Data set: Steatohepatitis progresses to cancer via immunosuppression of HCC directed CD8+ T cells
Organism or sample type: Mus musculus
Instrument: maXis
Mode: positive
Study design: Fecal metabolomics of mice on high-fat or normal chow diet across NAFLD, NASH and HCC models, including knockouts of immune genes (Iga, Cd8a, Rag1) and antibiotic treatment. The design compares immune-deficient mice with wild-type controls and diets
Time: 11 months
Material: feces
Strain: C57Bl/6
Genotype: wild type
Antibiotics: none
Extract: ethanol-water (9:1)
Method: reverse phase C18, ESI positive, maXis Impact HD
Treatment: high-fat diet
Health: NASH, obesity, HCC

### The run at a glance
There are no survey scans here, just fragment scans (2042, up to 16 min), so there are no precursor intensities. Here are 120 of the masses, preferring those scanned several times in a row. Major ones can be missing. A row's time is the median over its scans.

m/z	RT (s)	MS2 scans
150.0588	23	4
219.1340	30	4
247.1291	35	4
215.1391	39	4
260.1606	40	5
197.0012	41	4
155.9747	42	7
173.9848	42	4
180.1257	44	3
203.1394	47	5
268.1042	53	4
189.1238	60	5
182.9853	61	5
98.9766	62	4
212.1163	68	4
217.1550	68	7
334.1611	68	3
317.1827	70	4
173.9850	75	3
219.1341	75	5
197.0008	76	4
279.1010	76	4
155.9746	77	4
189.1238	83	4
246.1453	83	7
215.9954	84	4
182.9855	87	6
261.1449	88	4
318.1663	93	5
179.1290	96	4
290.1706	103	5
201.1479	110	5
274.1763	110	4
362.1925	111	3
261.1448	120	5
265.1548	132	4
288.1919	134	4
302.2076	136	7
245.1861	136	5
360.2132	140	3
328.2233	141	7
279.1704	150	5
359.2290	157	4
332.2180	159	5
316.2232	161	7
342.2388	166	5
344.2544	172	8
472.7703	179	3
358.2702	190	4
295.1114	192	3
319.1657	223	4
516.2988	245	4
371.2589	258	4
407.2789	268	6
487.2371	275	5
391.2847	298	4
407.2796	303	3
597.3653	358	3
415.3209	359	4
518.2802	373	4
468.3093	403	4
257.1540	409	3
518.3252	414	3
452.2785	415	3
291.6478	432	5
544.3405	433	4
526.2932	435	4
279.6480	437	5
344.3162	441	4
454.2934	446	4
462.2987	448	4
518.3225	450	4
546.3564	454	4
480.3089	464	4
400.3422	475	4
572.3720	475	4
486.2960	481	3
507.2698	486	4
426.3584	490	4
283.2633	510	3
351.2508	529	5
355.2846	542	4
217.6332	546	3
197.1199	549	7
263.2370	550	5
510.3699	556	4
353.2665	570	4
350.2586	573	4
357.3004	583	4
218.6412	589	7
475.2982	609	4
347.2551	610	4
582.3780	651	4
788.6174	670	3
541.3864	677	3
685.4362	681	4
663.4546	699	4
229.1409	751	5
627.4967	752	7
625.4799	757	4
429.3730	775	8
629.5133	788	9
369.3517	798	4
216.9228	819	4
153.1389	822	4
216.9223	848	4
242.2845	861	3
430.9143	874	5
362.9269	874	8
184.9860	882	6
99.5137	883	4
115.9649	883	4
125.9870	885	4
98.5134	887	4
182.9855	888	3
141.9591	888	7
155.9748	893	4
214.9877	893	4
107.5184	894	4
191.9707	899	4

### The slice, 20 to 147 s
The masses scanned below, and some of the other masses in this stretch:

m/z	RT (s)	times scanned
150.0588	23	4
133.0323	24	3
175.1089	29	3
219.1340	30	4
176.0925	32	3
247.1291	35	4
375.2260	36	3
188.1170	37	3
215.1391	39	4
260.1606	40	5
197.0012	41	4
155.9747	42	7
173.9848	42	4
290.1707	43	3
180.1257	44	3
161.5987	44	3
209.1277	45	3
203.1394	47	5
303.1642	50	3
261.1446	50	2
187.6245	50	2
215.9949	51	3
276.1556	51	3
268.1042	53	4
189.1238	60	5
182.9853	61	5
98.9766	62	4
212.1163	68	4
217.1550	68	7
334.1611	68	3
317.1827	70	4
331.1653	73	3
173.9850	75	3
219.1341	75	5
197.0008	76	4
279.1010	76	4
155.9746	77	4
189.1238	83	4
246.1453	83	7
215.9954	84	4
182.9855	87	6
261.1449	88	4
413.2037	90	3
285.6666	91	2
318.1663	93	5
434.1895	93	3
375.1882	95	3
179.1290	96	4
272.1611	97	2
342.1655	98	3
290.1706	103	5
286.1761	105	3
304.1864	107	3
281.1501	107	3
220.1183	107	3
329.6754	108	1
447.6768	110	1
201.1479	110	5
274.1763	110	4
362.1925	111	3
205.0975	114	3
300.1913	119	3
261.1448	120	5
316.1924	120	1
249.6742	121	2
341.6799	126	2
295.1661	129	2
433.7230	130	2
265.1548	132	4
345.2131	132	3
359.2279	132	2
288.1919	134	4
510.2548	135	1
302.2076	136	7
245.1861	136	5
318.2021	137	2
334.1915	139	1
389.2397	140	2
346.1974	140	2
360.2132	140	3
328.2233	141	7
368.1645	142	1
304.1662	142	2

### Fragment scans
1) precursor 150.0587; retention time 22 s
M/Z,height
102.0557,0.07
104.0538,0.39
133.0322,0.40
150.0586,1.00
C5H11NO2S, seen as [M+H]+; assigned to Methionine, CSCCC(N)C(=O)O. Class: Carboxylic acids and derivatives.
Fragment ions:
150.0586 C5H12NO2S+ (precursor)
133.0322 C5H9O2S+ (loss of NH3)
104.0538 C4H10NS+ (loss of CH2O2)
102.0557 C4H8NO2+ (loss of CH4S)
Chance of each structure for C5H11NO2S [M+H]+:
Methionine, CSCCC(N)C(=O)O (0.91)
something else (0.09)

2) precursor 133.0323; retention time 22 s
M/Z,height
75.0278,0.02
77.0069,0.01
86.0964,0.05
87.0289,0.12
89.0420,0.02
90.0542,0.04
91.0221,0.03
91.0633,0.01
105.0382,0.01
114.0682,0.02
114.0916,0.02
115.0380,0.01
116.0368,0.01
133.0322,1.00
Comes out with scan 1, and the two masses fit one molecule, C5H11NO2S, as [M+H]+ there and [M+H-NH3]+ here. Without that clue: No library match. Formula: undetermined. Precursor loses CO to 105.0382, C2H2O to 91.0221, CO2 to 89.0420.

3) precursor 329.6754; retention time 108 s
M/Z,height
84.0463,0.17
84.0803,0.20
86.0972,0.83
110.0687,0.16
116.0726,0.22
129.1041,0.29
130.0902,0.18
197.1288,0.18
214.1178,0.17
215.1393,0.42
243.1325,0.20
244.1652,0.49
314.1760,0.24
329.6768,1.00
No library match. Formula: undetermined. By mass alone: 86.0972 C5H12N+, 84.0803 C5H10N+.

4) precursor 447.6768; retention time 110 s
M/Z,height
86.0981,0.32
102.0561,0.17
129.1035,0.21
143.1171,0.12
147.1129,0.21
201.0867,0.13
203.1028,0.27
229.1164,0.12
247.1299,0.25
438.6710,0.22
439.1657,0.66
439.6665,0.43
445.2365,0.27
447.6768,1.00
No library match. Formula: undetermined. By mass alone: 147.1129 C6H15N2O2+.

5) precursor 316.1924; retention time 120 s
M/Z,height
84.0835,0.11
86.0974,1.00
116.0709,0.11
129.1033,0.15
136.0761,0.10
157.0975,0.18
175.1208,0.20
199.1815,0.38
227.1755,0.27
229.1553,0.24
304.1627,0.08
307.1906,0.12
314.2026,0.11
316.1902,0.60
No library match. Formula: undetermined. By mass alone: 136.0761 C8H10NO+, 129.1033 C6H13N2O+, 116.0709 C5H10NO2+.

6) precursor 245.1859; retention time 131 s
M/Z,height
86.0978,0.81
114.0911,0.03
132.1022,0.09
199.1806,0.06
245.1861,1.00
Composition C12H25N2O3+; not identified further. This scan alone may not settle the call.

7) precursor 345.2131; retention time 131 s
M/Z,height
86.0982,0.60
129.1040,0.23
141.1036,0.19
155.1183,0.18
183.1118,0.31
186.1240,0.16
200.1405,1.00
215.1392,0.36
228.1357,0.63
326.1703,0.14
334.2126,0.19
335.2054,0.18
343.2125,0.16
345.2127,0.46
Likely formula C15H28N4O5 ([M+H]+, ion C15H29N4O5+). This scan alone may not settle the call.
Fragment ions:
345.2127 C15H29N4O5+ (precursor)
228.1357 C10H18N3O3+
215.1392 C10H19N2O3+
200.1405 C9H18N3O2+
186.1240 C8H16N3O2+
155.1183 C8H15N2O+
Chance of each structure for C15H28N4O5 [M+H]+:
Ile-Asn-Val, CCC(C)C(N)C(=O)NC(CC(N)=O)C(=O)NC(C(=O)O)C(C)C (0.13)
Leu-Asn-Val, CC(C)CC(N)C(=O)NC(CC(N)=O)C(=O)NC(C(=O)O)C(C)C (0.08)
something else (0.79)

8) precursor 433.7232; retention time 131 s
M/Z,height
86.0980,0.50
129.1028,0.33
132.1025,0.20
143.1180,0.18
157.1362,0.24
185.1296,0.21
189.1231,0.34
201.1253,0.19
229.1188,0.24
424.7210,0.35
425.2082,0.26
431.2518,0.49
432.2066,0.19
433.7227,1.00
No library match. Formula: undetermined. By mass alone: 132.1025 C6H14NO2+, 129.1028 C6H13N2O+.

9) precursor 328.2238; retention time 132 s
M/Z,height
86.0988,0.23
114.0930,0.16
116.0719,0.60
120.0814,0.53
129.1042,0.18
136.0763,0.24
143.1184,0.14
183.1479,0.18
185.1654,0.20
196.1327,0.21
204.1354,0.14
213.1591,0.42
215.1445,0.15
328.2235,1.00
Ion formula probably C16H30N3O4+. This scan alone may not settle the call.

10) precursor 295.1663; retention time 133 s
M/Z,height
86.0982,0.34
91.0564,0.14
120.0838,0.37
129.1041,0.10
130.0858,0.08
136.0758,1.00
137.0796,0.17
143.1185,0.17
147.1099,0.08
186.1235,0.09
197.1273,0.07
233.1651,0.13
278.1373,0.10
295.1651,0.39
[M+H]+ of C15H22N2O4; a weak lead is H-Tyr-Ile-OH, CCC(C)C(NC(=O)C(N)Cc1ccc(O)cc1)C(=O)O or something close to it. Class: Carboxylic acids and derivatives.
Fragment ions:
295.1651 C15H23N2O4+ (precursor)
233.1651 C14H21N2O+ (loss of CH2O3)
143.1185 C7H15N2O+
136.0758 C8H10NO+
130.0858 C6H12NO2+
Chance of each structure for C15H22N2O4 [M+H]+:
H-Tyr-Ile-OH, CCC(C)C(NC(=O)C(N)Cc1ccc(O)cc1)C(=O)O (0.19)
H-Tyr-Leu-OH, CC(C)CC(NC(=O)C(N)Cc1ccc(O)cc1)C(=O)O (0.09)
something else (0.72)

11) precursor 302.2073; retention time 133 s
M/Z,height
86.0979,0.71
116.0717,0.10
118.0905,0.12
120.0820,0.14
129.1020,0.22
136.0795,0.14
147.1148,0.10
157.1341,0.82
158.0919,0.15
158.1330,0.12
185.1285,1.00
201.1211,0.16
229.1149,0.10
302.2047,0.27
Likely formula C14H27N3O4 ([M+H]+, ion C14H28N3O4+). This scan alone may not settle the call.
Fragment ions:
302.2047 C14H28N3O4+ (precursor)
185.1285 C9H17N2O2+
158.0919 C6H12N3O2+
157.1341 C8H17N2O+
129.1020 C6H13N2O+
120.0820 C8H10N+
116.0717 C5H10NO2+
Chance of each structure for C14H27N3O4 [M+H]+:
Ala-Leu-Val, CC(C)CC(NC(=O)C(C)N)C(=O)NC(C(=O)O)C(C)C (0.16)
Ala-Ile-Val, CCC(C)C(NC(=O)C(C)N)C(=O)NC(C(=O)O)C(C)C (0.08)
Ala-Val-Leu, CC(C)CC(NC(=O)C(NC(=O)C(C)N)C(C)C)C(=O)O (0.03)
something else (0.73)

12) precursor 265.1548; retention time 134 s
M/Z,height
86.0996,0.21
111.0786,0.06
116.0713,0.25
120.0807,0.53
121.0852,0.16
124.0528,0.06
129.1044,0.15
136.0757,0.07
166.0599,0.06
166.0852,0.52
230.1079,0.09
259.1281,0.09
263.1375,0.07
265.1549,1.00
Likely formula C14H20N2O3 ([M+H]+, ion C14H21N2O3+).

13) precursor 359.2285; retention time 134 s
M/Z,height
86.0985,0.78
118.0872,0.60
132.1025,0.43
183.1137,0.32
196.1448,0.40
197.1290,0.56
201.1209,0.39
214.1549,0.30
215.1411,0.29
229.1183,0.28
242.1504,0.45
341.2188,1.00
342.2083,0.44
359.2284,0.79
[M+H]+ of C16H30N4O5; a weak lead is Gln-Val-Leu, CC(C)CC(NC(=O)C(NC(=O)C(N)CCC(N)=O)C(C)C)C(=O)O or something close to it.
Fragment ions:
359.2284 C16H31N4O5+ (precursor)
341.2188 C16H29N4O4+ (loss of H2O)
242.1504 C11H20N3O3+
229.1183 C10H17N2O4+
214.1549 C10H20N3O2+
197.1290 C10H17N2O2+
196.1448 C10H18N3O+
183.1137 C9H15N2O2+
132.1025 C6H14NO2+
118.0872 C5H12NO2+

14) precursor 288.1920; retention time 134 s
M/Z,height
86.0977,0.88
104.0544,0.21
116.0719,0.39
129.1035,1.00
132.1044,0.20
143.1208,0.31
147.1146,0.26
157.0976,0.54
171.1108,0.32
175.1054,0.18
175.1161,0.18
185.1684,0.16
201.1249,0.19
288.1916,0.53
Composition C13H26N3O4+; not identified further. This scan alone may not settle the call.

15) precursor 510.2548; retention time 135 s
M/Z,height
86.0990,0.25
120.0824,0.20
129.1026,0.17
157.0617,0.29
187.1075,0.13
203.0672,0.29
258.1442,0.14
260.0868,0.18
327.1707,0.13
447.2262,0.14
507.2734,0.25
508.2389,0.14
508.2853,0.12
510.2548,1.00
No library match. Formula: undetermined. By mass alone: 129.1026 C6H13N2O+.

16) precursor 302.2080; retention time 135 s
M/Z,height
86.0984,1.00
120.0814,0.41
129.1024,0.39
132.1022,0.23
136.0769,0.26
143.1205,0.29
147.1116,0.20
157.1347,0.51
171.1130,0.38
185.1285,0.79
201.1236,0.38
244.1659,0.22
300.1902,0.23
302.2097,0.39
Likely formula C14H27N3O4 ([M+H]+, ion C14H28N3O4+).
Fragment ions:
302.2097 C14H28N3O4+ (precursor)
244.1659 C11H22N3O3+ (loss of C3H6O)
201.1236 C9H17N2O3+
185.1285 C9H17N2O2+
171.1130 C8H15N2O2+
157.1347 C8H17N2O+
136.0769 C8H10NO+
132.1022 C6H14NO2+
129.1024 C6H13N2O+
120.0814 C8H10N+
Chance of each structure for C14H27N3O4 [M+H]+:
Ala-Ile-Val, CCC(C)C(NC(=O)C(C)N)C(=O)NC(C(=O)O)C(C)C (0.06)
Ala-Leu-Val, CC(C)CC(NC(=O)C(C)N)C(=O)NC(C(=O)O)C(C)C (0.04)
something else (0.90)

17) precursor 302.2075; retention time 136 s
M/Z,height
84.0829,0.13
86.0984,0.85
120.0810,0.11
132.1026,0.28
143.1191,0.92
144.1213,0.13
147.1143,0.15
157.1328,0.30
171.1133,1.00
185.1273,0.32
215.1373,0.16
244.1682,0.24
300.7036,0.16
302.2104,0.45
Likely formula C14H27N3O4 ([M+H]+, ion C14H28N3O4+). This scan alone may not settle the call.
Fragment ions:
302.2104 C14H28N3O4+ (precursor)
171.1133 C8H15N2O2+
143.1191 C7H15N2O+
132.1026 C6H14NO2+
120.0810 C8H10N+
Chance of each structure for C14H27N3O4 [M+H]+:
Gly-Ile-Leu, CCC(C)C(NC(=O)CN)C(=O)NC(CC(C)C)C(=O)O (0.04)
Ala-Val-Leu, CC(C)CC(NC(=O)C(NC(=O)C(C)N)C(C)C)C(=O)O (0.03)
Ala-Ile-Val, CCC(C)C(NC(=O)C(C)N)C(=O)NC(C(=O)O)C(C)C (0.03)
Ala-Leu-Val, CC(C)CC(NC(=O)C(C)N)C(=O)NC(C(=O)O)C(C)C (0.03)
Gly-Ile-Ile, CCC(C)C(NC(=O)C(NC(=O)CN)C(C)CC)C(=O)O (0.03)
something else (0.84)

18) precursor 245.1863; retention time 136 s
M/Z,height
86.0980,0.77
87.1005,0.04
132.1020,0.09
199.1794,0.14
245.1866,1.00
Composition C12H25N2O3+; not identified further. This scan alone may not settle the call.

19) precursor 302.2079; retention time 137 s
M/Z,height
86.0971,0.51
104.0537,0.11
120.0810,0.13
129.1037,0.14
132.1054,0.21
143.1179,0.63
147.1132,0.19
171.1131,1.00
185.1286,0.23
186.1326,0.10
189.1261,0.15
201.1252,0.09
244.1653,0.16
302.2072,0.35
Likely formula C14H27N3O4 ([M+H]+, ion C14H28N3O4+). This scan alone may not settle the call.
Fragment ions:
302.2072 C14H28N3O4+ (precursor)
244.1653 C11H22N3O3+ (loss of C3H6O)
189.1261 C11H15N3+•
185.1286 C9H17N2O2+
171.1131 C8H15N2O2+
147.1132 C6H15N2O2+
143.1179 C7H15N2O+
120.0810 C8H10N+
86.0971 C5H12N+
Chance of each structure for C14H27N3O4 [M+H]+:
Gly-Ile-Leu, CCC(C)C(NC(=O)CN)C(=O)NC(CC(C)C)C(=O)O (0.04)
Ala-Val-Leu, CC(C)CC(NC(=O)C(NC(=O)C(C)N)C(C)C)C(=O)O (0.03)
Ala-Ile-Val, CCC(C)C(NC(=O)C(C)N)C(=O)NC(C(=O)O)C(C)C (0.03)
Ala-Leu-Val, CC(C)CC(NC(=O)C(C)N)C(=O)NC(C(=O)O)C(C)C (0.03)
Gly-Ile-Ile, CCC(C)C(NC(=O)C(NC(=O)CN)C(C)CC)C(=O)O (0.03)
something else (0.84)

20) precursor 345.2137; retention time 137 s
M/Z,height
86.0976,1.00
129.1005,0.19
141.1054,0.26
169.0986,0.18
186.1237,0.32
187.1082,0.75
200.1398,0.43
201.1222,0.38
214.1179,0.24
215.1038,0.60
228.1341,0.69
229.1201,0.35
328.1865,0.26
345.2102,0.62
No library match. Formula: undetermined.

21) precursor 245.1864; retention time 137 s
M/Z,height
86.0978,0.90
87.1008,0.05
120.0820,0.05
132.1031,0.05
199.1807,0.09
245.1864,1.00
Composition C12H25N2O3+; not identified further. This scan alone may not settle the call.

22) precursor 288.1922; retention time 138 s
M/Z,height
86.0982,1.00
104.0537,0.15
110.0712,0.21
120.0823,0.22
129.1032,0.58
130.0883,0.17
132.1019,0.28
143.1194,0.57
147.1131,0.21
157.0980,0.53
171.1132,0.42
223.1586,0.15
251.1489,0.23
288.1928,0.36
Composition C13H26N3O4+; not identified further. This scan alone may not settle the call.

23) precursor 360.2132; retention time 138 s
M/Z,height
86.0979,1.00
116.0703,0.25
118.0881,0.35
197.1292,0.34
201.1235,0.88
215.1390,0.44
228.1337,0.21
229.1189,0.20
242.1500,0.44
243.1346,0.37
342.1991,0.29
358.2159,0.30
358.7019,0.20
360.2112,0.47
Ion formula probably C16H30N3O6+.
Fragment ions:
360.2112 C16H30N3O6+ (precursor)
243.1346 C11H19N2O4+
242.1500 C11H20N3O3+
229.1189 C10H17N2O4+
215.1390 C10H19N2O3+
201.1235 C9H17N2O3+
197.1292 C10H17N2O2+
116.0703 C5H10NO2+
Chance of each structure for C16H29N3O6 [M+H]+:
CC(=O)NC(CO)C(=O)NC(CC(C)C)C(=O)NC(C(=O)O)C(C)C (0.14)
Ile-Glu-Val, CCC(C)C(N)C(=O)NC(CCC(=O)O)C(=O)NC(C(=O)O)C(C)C (0.14)
Leu-Glu-Val, CC(C)CC(N)C(=O)NC(CCC(=O)O)C(=O)NC(C(=O)O)C(C)C (0.08)
Glu-Ile-Val, CCC(C)C(NC(=O)C(N)CCC(=O)O)C(=O)NC(C(=O)O)C(C)C (0.05)
Glu-Leu-Val, CC(C)CC(NC(=O)C(N)CCC(=O)O)C(=O)NC(C(=O)O)C(C)C (0.03)
something else (0.56)

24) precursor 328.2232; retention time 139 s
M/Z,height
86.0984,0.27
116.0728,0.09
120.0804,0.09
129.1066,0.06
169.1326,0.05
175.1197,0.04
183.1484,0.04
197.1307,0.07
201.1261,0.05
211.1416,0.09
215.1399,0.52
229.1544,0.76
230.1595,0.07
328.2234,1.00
Likely formula C16H29N3O4 ([M+H]+, ion C16H30N3O4+). This scan alone may not settle the call.
Fragment ions:
328.2234 C16H30N3O4+ (precursor)
229.1544 C11H21N2O3+ (loss of C5H9NO)
215.1399 C10H19N2O3+
120.0804 C8H10N+

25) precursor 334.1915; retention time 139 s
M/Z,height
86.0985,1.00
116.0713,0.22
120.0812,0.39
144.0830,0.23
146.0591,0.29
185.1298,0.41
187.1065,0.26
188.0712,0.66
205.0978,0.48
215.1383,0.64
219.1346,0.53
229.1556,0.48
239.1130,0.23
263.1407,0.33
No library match. Formula: undetermined. By mass alone: 120.0812 C8H10N+, 116.0713 C5H10NO2+.

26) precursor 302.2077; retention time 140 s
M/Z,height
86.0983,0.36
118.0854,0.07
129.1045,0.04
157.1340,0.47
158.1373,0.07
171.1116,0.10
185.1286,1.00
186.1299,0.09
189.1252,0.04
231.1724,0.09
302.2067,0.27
Likely formula C14H27N3O4 ([M+H]+, ion C14H28N3O4+). This scan alone may not settle the call.
Fragment ions:
302.2067 C14H28N3O4+ (precursor)
185.1286 C9H17N2O2+
157.1340 C8H17N2O+
Chance of each structure for C14H27N3O4 [M+H]+:
CC(C)CC(N)C(=O)NCC(=O)NC(CC(C)C)C(=O)O (0.05)
Gly-Leu-Leu, CC(C)CC(NC(=O)C(CC(C)C)NC(=O)CN)C(=O)O (0.04)
Gly-Leu-Ile, CCC(C)C(NC(=O)C(CC(C)C)NC(=O)CN)C(=O)O (0.04)
Gly-Ile-Leu, CCC(C)C(NC(=O)CN)C(=O)NC(CC(C)C)C(=O)O (0.03)
something else (0.84)

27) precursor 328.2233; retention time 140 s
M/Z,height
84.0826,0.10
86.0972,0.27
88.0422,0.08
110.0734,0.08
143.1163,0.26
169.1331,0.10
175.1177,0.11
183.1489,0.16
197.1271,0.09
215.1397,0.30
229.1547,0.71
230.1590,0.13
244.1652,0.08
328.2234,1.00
Likely formula C16H29N3O4 ([M+H]+, ion C16H30N3O4+).
Fragment ions:
328.2234 C16H30N3O4+ (precursor)
244.1652 C11H22N3O3+ (loss of C5H8O)
229.1547 C11H21N2O3+ (loss of C5H9NO)
215.1397 C10H19N2O3+
183.1489 C10H19N2O+
169.1331 C9H17N2O+
86.0972 C5H12N+
Chance of each structure for C16H29N3O4 [M+H]+:
CCC(C)C(NC(=O)C1CCCN1C(=O)C(N)C(C)C)C(=O)O (0.24)
Diprotin B, CC(C)CC(NC(=O)C1CCCN1C(=O)C(N)C(C)C)C(=O)O (0.17)
Ile-Pro-Val, CCC(C)C(N)C(=O)N1CCCC1C(=O)NC(C(=O)O)C(C)C (0.07)
something else (0.52)

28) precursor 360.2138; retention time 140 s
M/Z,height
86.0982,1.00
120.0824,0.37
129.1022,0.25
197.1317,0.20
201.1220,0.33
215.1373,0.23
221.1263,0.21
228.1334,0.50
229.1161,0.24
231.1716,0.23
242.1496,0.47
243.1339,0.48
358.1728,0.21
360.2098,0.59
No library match. Formula: undetermined. Precursor loses C5H7NO3 to 231.1716.

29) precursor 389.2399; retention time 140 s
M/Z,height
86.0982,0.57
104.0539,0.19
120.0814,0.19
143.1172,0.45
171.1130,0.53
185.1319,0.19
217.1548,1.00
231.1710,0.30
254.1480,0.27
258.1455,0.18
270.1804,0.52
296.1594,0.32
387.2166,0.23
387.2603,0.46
Composition C17H33N4O6+; not identified further. This scan alone may not settle the call.

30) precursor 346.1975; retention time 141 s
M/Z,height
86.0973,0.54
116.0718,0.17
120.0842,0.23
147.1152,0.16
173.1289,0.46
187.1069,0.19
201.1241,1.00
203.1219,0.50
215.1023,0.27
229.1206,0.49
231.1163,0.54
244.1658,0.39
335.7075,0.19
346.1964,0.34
Likely formula C15H27N3O6 ([M+H]+, ion C15H28N3O6+). This scan alone may not settle the call.
Fragment ions:
346.1964 C15H28N3O6+ (precursor)
244.1658 C11H22N3O3+
229.1206 C13H15N3O+•
215.1023 C9H15N2O4+
201.1241 C9H17N2O3+
173.1289 C8H17N2O2+
116.0718 C5H10NO2+
86.0973 C5H12N+

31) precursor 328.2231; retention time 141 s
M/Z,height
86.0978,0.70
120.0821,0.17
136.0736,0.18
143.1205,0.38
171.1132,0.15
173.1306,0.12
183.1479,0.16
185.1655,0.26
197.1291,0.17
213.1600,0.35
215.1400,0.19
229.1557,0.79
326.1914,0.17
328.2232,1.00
Likely formula C16H29N3O4 ([M+H]+, ion C16H30N3O4+). Class: Carboxylic acids and derivatives.
Fragment ions:
328.2232 C16H30N3O4+ (precursor)
229.1557 C11H21N2O3+ (loss of C5H9NO)
215.1400 C10H19N2O3+
213.1600 C11H21N2O2+
197.1291 C10H17N2O2+
185.1655 C10H21N2O+
171.1132 C8H15N2O2+
120.0821 C8H10N+
Chance of each structure for C16H29N3O4 [M+H]+:
CCC(C)C(NC(=O)C1CCCN1C(=O)C(N)C(C)C)C(=O)O (0.14)
Diprotin B, CC(C)CC(NC(=O)C1CCCN1C(=O)C(N)C(C)C)C(=O)O (0.06)
something else (0.80)

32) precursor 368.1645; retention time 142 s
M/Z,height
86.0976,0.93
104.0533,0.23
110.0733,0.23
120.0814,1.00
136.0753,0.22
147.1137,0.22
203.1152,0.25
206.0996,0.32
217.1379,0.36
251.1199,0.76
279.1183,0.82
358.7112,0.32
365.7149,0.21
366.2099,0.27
Ion formula probably C17H26N3O4S+.
Fragment ions:
217.1379 C10H21N2OS+
206.0996 C12H16NS+
147.1137 C6H15N2O2+
136.0753 C8H10NO+
120.0814 C8H10N+
104.0533 C4H10NS+
86.0976 C5H12N+
Chance of each structure for C17H25N3O4S [M+H]+:
Met-Phe-Ala, CSCCC(N)C(=O)NC(Cc1ccccc1)C(=O)NC(C)C(=O)O (0.15)
Phe-Met-Ala, CSCCC(NC(=O)C(N)Cc1ccccc1)C(=O)NC(C)C(=O)O (0.10)
something else (0.75)

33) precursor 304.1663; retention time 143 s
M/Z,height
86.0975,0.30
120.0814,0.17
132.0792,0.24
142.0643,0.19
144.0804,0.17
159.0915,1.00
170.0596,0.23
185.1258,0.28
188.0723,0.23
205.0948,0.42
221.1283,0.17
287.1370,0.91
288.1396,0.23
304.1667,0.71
Ion formula probably C16H22N3O3+. This scan alone may not settle the call.

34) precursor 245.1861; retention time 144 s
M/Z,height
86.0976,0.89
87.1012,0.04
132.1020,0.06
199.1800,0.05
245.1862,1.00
Likely formula C12H24N2O3 ([M+H]+, ion C12H25N2O3+). This scan alone may not settle the call.
Fragment ions:
245.1862 C12H25N2O3+ (precursor)
132.1020 C6H14NO2+
86.0976 C5H12N+
Chance of each structure for C12H24N2O3 [M+H]+:
Leucylleucine, CC(C)CC(N)C(=O)NC(CC(C)C)C(=O)O (0.22)
H-Leu-Ile-OH, CCC(C)C(NC(=O)C(N)CC(C)C)C(=O)O (0.03)
H-Ile-Leu-OH, CCC(C)C(N)C(=O)NC(CC(C)C)C(=O)O (0.03)
something else (0.72)

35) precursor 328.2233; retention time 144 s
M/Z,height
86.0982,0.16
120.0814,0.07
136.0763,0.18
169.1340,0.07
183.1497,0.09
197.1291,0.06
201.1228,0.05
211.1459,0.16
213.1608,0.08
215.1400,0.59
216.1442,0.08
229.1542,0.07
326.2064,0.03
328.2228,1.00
[M+H]+ of C16H29N3O4; a weak lead is Ile-Pro-Val, CCC(C)C(N)C(=O)N1CCCC1C(=O)NC(C(=O)O)C(C)C or something close to it.
Fragment ions:
328.2228 C16H30N3O4+ (precursor)
229.1542 C11H21N2O3+ (loss of C5H9NO)
215.1400 C10H19N2O3+
213.1608 C11H21N2O2+
197.1291 C10H17N2O2+
183.1497 C10H19N2O+
169.1340 C9H17N2O+
136.0763 C8H10NO+
120.0814 C8H10N+
Chance of each structure for C16H29N3O4 [M+H]+:
Ile-Pro-Val, CCC(C)C(N)C(=O)N1CCCC1C(=O)NC(C(=O)O)C(C)C (0.14)
Leu-Pro-Val, CC(C)CC(N)C(=O)N1CCCC1C(=O)NC(C(=O)O)C(C)C (0.06)
Leu-Val-Pro, CC(C)CC(N)C(=O)NC(C(=O)N1CCCC1C(=O)O)C(C)C (0.03)
something else (0.77)

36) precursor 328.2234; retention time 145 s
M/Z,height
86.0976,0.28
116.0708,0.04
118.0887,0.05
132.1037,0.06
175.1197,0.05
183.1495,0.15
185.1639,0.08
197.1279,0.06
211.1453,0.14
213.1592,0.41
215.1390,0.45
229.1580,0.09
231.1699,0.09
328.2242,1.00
Likely formula C16H29N3O4 ([M+H]+, ion C16H30N3O4+). This scan alone may not settle the call.
Fragment ions:
328.2242 C16H30N3O4+ (precursor)
231.1699 C11H23N2O3+ (loss of C5H7NO)
229.1580 C14H19N3+•
215.1390 C10H19N2O3+
211.1453 C11H19N2O2+
183.1495 C10H19N2O+
116.0708 C5H10NO2+
86.0976 C5H12N+

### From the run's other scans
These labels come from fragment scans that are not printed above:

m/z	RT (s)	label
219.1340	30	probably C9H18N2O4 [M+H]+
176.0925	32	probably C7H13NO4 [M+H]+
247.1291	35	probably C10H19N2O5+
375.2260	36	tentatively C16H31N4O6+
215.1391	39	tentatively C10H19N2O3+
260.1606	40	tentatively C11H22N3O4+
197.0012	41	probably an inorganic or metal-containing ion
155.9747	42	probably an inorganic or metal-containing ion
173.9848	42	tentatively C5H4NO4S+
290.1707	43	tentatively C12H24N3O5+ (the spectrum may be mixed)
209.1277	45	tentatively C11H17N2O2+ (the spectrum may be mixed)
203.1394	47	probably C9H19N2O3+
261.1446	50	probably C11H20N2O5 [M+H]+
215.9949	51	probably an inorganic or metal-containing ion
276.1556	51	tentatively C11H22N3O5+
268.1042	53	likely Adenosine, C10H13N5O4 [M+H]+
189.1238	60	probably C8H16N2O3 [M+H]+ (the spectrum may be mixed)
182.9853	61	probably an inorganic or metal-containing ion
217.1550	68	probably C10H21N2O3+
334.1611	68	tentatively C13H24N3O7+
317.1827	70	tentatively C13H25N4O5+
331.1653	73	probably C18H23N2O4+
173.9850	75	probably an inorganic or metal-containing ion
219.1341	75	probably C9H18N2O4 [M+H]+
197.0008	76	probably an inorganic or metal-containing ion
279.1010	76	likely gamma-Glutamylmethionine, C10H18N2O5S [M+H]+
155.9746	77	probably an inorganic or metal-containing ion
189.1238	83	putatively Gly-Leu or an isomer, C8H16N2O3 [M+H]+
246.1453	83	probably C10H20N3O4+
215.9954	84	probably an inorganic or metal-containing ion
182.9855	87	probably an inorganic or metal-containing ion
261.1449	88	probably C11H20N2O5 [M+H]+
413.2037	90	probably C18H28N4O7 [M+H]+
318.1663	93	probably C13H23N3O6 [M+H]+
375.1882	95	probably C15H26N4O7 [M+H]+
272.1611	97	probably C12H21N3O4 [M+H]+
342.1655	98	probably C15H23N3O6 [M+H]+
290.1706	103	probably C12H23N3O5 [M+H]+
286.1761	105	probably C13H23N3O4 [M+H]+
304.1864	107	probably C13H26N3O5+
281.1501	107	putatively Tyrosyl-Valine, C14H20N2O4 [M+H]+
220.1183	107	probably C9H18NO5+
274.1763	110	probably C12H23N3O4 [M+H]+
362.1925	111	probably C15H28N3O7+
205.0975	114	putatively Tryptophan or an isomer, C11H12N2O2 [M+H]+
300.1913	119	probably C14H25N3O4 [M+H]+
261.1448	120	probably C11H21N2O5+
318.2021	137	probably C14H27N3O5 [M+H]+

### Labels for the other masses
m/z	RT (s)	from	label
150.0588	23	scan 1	Methionine, C5H11NO2S [M+H]+
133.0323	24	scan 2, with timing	probably [M+H-NH3]+ of the molecule that gives 150.0588 (Methionine)
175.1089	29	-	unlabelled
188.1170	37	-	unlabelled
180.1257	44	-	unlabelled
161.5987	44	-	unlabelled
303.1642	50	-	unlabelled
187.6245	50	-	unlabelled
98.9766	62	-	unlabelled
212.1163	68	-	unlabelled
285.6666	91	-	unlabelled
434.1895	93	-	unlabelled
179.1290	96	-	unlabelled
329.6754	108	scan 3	unlabelled
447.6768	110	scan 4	unlabelled
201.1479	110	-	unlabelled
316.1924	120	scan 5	unlabelled
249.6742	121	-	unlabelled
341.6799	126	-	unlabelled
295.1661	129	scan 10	tentatively H-Tyr-Ile-OH or an isomer, C15H22N2O4 [M+H]+
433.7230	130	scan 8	unlabelled
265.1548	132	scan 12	probably C14H20N2O3 [M+H]+
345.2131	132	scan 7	probably C15H28N4O5 [M+H]+
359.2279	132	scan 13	tentatively Gln-Val-Leu or an isomer, C16H30N4O5 [M+H]+
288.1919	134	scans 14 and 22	probably C13H26N3O4+
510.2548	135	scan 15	unlabelled
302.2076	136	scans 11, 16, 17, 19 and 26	probably C14H27N3O4 [M+H]+
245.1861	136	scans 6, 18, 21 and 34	probably C12H24N2O3 [M+H]+
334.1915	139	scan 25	unlabelled
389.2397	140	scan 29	probably C17H33N4O6+
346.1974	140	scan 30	probably C15H27N3O6 [M+H]+
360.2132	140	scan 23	tentatively C16H30N3O6+
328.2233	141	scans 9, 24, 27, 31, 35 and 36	tentatively Ile-Pro-Val or an isomer, C16H29N3O4 [M+H]+
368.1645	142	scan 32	tentatively C17H26N3O4S+
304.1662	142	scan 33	tentatively C16H22N3O3+

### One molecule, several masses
- At 23 s, 2 masses probably come from one molecule, Methionine (C5H11NO2S): 150.0588 [M+H]+ and 133.0323 [M+H-NH3]+.